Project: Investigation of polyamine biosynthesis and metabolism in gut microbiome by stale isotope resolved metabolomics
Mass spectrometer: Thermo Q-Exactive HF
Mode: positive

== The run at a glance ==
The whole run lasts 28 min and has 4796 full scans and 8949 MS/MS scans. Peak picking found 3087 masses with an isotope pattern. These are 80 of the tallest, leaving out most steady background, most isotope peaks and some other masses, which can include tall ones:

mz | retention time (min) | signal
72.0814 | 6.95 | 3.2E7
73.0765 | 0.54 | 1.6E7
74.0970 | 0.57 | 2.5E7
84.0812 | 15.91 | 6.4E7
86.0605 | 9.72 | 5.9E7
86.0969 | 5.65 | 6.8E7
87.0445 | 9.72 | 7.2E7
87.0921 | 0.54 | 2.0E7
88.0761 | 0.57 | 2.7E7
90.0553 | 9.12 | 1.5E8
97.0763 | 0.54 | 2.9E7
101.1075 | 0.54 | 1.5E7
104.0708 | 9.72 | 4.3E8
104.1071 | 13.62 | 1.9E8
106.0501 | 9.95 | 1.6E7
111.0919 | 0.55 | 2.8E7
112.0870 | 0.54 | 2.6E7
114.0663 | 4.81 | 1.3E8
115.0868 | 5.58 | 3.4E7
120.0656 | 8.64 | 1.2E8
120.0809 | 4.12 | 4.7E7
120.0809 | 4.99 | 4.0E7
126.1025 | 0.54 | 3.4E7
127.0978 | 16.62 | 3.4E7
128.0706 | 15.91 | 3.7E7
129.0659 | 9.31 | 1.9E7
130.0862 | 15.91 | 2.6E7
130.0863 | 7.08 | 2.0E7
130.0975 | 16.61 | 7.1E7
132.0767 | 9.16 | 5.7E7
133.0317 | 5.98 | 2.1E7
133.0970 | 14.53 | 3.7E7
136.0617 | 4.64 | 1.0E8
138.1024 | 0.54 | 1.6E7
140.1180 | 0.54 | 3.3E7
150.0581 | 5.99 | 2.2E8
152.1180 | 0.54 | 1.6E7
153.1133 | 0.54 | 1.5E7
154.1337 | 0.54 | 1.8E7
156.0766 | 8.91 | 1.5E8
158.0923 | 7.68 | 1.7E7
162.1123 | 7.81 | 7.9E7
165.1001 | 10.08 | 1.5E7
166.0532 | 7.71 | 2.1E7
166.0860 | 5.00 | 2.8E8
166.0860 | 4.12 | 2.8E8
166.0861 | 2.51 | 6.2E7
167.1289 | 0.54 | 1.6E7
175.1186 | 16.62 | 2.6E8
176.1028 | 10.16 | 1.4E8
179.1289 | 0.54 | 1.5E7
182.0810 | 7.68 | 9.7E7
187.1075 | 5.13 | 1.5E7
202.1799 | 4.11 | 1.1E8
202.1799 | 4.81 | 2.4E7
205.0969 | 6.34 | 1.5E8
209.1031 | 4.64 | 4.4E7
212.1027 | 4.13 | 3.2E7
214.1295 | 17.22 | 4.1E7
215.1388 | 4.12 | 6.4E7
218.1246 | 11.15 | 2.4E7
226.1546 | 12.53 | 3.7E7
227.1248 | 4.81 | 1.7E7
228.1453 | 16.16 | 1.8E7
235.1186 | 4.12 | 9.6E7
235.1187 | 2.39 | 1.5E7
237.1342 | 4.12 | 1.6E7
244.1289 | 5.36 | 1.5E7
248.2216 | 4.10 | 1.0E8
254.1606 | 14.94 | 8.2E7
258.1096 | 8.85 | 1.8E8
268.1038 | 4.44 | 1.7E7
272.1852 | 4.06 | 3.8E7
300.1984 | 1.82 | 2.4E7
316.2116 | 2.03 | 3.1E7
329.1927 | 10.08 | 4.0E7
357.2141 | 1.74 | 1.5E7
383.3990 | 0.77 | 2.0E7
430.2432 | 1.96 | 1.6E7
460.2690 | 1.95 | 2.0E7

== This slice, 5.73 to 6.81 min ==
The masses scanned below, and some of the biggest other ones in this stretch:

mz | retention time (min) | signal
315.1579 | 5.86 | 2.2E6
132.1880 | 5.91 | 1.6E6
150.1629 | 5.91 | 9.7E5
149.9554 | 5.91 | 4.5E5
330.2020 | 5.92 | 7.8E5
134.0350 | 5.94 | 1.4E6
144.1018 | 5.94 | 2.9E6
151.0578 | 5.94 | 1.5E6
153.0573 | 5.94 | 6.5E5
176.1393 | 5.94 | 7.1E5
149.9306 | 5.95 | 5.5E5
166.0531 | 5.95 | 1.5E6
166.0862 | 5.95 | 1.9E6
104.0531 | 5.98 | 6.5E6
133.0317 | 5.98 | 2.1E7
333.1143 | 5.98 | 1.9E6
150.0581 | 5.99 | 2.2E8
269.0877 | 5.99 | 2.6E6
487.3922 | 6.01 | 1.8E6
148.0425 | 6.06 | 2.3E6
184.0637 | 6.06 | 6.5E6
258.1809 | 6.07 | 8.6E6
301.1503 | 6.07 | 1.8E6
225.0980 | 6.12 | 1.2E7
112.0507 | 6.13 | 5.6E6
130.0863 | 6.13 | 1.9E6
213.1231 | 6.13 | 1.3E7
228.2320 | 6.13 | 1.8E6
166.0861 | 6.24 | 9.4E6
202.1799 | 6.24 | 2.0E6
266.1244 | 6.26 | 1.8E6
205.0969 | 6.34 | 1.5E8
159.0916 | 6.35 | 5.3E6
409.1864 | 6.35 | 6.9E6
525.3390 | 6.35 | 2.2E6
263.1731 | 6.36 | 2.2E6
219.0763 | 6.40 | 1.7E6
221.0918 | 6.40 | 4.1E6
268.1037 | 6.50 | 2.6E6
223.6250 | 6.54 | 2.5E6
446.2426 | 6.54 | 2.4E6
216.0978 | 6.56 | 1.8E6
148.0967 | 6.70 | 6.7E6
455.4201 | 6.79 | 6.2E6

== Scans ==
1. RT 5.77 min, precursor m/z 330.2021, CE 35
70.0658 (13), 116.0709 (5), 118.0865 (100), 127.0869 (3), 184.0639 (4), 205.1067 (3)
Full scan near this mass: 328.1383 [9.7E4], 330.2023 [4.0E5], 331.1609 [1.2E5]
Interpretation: C15H28N3O5+; most likely C15H27N3O5 as [M+H]+. No structure assigned.
Peak formulas, by exact mass:
  70.0658: C4H8N+
  116.0709: C5H10NO2+
  118.0865: C5H12NO2+

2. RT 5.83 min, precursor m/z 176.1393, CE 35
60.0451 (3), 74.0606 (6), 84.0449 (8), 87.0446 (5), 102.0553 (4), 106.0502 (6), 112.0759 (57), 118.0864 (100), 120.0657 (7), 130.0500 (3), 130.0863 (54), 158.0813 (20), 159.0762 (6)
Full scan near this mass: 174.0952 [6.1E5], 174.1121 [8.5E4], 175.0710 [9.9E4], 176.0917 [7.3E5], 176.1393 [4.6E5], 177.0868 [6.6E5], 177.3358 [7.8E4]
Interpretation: Tentative composition C7H18N3O2+. The spectrum may be mixed.
Peak formulas, by exact mass:
  74.0606: C3H8NO+ loss of C4H10N2O
  84.0449: C4H6NO+
  87.0446: C4H7O2+ loss of C3H11N3
  112.0759: C6H10NO+
  118.0864: C5H12NO2+ loss of C2H6N2
  130.0863: C6H12NO2+ loss of CH6N2

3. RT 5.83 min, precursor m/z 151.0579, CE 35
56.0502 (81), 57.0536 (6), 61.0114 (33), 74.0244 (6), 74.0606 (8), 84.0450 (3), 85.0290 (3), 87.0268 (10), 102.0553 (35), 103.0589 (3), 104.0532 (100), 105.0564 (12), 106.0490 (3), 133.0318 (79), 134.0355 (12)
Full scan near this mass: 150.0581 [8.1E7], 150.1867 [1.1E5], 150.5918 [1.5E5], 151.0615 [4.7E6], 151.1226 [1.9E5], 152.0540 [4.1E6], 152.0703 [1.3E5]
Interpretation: Fragments with one fitting formula: 74.0606 C3H8NO+, 74.0244 C2H4NO2+, 56.0502 C3H6N+. Formula: undetermined. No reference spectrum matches. The spectrum may be mixed.

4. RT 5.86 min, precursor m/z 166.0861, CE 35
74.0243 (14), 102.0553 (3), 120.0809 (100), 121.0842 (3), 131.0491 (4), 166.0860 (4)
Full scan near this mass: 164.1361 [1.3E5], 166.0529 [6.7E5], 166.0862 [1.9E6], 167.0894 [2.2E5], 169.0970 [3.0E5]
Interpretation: [M+H]+ of C9H11NO2; a weak lead is Phenylalanine, NC(Cc1ccccc1)C(=O)O or something close to it. Class: Carboxylic acids and derivatives.
Candidates for C9H11NO2 [M+H]+, with the chance of each:
  Phenylalanine, NC(Cc1ccccc1)C(=O)O (0.45)
  something else (0.55)
Peak formulas, by exact mass:
  74.0243: C2H4NO2+ loss of C7H8
  120.0809: C8H10N+ loss of CH2O2
  166.0860: C9H12NO2+ precursor

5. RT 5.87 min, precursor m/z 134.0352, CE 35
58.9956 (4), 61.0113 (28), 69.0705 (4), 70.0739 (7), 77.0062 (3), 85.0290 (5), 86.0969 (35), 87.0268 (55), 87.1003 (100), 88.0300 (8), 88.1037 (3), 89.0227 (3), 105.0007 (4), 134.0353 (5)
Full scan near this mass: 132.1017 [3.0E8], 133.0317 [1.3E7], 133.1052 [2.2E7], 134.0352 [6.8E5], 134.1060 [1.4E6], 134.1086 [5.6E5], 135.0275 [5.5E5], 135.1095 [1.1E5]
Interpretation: Fragments with one fitting formula: 85.0290 C4H5O2+. Formula: undetermined. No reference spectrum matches. The spectrum may be mixed.

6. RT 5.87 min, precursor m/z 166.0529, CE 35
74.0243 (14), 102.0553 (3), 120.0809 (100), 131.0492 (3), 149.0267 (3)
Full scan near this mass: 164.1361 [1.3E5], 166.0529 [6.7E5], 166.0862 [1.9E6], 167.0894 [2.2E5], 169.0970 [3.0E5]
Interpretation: Tentative composition C5H12NO3S+. Much of the strong signal is not assigned to this ion. The spectrum may be mixed.

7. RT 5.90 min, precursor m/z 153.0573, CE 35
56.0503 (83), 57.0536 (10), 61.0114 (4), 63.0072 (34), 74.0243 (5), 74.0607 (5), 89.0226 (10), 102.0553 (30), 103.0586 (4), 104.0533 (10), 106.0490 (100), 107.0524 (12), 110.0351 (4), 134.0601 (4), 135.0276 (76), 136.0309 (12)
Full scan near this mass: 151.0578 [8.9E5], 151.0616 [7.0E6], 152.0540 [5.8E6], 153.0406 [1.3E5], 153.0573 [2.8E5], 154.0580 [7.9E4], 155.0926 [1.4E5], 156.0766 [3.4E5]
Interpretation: Fragments with one fitting formula: 74.0607 C3H8NO+. Formula: undetermined. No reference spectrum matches.

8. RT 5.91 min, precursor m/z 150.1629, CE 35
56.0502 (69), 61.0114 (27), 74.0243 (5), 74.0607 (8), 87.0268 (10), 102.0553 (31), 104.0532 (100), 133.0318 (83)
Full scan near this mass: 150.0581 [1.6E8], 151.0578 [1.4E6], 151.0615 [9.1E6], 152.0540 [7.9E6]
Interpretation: Formula: undetermined. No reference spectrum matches. The spectrum may be mixed.

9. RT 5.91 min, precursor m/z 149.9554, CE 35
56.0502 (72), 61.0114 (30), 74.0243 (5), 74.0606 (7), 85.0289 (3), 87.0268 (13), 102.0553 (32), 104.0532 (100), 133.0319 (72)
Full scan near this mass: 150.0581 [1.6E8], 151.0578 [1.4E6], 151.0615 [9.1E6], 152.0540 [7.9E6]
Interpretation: Formula: undetermined. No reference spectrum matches. The spectrum may be mixed.

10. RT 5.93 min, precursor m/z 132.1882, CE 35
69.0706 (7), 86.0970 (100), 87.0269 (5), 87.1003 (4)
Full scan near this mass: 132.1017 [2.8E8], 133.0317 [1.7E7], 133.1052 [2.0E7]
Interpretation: Formula: undetermined. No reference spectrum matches. The spectrum may be mixed.

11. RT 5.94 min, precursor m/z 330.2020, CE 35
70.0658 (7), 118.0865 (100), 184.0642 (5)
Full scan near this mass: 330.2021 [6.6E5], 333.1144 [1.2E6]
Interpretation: C15H28N3O5+; most likely C15H27N3O5 as [M+H]+. No structure assigned.
Peak formulas, by exact mass:
  70.0658: C4H8N+
  118.0865: C5H12NO2+

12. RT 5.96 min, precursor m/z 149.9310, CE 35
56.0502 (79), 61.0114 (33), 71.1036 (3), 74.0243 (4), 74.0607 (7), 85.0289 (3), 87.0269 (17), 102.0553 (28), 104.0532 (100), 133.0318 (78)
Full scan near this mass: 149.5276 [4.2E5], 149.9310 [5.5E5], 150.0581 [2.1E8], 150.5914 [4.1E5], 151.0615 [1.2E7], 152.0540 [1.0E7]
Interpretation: Formula: undetermined. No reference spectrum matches. The spectrum may be mixed.

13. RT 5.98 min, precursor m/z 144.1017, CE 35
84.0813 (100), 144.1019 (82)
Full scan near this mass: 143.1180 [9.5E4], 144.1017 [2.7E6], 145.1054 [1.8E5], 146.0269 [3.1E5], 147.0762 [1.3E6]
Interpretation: Ion formula C7H14NO2+; adduct and structure open.
Peak formulas, by exact mass:
  84.0813: C5H10N+ loss of C2H4O2
  144.1019: C7H14NO2+ precursor

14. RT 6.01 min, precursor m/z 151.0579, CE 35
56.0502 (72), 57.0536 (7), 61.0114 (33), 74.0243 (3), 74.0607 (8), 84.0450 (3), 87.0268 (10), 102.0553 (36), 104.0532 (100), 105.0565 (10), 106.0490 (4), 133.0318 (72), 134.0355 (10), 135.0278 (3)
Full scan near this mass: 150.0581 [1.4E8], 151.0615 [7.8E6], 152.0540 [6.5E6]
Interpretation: Fragments with one fitting formula: 74.0607 C3H8NO+, 56.0502 C3H6N+. Formula: undetermined. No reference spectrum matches. The spectrum may be mixed.

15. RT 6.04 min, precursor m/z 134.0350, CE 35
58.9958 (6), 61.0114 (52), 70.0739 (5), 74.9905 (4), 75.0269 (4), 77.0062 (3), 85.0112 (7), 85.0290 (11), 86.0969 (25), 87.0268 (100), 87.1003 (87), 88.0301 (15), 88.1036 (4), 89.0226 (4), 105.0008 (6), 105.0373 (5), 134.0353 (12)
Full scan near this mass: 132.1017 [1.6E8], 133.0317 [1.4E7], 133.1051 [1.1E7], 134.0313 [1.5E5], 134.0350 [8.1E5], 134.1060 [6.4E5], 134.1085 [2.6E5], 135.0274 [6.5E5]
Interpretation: Fragments with one fitting formula: 85.0290 C4H5O2+. Formula: undetermined. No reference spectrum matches. The spectrum may be mixed.

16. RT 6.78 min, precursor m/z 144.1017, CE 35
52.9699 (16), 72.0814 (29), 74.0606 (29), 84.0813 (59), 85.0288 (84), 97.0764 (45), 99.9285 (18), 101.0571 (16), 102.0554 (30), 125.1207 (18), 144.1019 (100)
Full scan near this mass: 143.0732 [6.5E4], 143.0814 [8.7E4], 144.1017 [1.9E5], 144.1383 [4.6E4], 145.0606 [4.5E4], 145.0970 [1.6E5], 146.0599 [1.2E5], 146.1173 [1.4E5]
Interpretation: Ion formula C7H14NO2+; adduct and structure open.
Peak formulas, by exact mass:
  72.0814: C4H10N+ loss of C3H4O2
  74.0606: C3H8NO+ loss of C4H6O
  84.0813: C5H10N+ loss of C2H4O2
  85.0288: C4H5O2+ loss of C3H9N
  102.0554: C4H8NO2+ loss of C3H6
  144.1019: C7H14NO2+ precursor

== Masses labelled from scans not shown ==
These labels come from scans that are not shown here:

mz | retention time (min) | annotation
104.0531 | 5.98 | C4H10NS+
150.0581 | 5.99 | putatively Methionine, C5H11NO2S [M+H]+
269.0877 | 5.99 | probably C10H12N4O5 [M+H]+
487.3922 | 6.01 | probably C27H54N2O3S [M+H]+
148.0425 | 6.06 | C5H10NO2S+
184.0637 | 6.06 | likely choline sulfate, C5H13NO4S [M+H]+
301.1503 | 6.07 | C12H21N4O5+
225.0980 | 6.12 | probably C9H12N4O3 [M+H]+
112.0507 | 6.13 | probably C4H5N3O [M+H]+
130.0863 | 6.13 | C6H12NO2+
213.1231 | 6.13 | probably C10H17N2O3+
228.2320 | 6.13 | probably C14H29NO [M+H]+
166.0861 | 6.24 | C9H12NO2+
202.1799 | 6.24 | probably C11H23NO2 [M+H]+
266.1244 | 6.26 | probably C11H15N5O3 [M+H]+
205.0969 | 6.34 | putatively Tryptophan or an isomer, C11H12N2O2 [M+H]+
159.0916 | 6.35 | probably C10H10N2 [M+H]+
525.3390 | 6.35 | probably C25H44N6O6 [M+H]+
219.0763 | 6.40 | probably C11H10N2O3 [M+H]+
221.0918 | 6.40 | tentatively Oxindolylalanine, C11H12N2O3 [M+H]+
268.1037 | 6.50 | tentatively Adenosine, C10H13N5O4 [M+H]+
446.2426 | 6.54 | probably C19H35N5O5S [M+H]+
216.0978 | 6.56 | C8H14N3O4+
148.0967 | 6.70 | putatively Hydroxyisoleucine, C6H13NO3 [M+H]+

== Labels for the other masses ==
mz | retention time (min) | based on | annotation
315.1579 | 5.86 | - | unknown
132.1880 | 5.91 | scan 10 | unknown
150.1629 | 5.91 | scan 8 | unknown
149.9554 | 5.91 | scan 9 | unknown
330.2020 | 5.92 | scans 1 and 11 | probably C15H27N3O5 [M+H]+
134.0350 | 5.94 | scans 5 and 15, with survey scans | probably an isotope peak of 133.0317
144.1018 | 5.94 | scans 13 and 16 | C7H14NO2+
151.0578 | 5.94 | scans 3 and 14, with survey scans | probably an isotope peak of 150.0581
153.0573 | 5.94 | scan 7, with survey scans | probably an isotope peak of 150.0581
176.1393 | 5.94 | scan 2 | tentatively C7H18N3O2+ (the spectrum may be mixed)
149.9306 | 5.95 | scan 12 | unknown
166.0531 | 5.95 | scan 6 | tentatively C5H12NO3S+ (the spectrum may be mixed)
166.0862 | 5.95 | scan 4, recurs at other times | tentatively Phenylalanine or an isomer, C9H11NO2 [M+H]+ (perhaps background, or a peak's tail)
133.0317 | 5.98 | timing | probably [M+H-NH3]+ of the molecule that gives 150.0581 (putatively Methionine)
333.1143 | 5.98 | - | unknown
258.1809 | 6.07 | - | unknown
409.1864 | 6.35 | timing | probably [2M+H]+ of the molecule that gives 205.0969 (putatively Tryptophan or an isomer)
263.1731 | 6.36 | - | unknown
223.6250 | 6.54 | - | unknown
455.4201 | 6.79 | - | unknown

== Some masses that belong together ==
- At 5.99 min, 2 masses probably come from one molecule, putatively Methionine (C5H11NO2S): 150.0581 [M+H]+ and 133.0317 [M+H-NH3]+.
- At 6.34 min, 2 masses probably come from one molecule, putatively Tryptophan or an isomer (C11H12N2O2): 205.0969 [M+H]+ and 409.1864 [2M+H]+.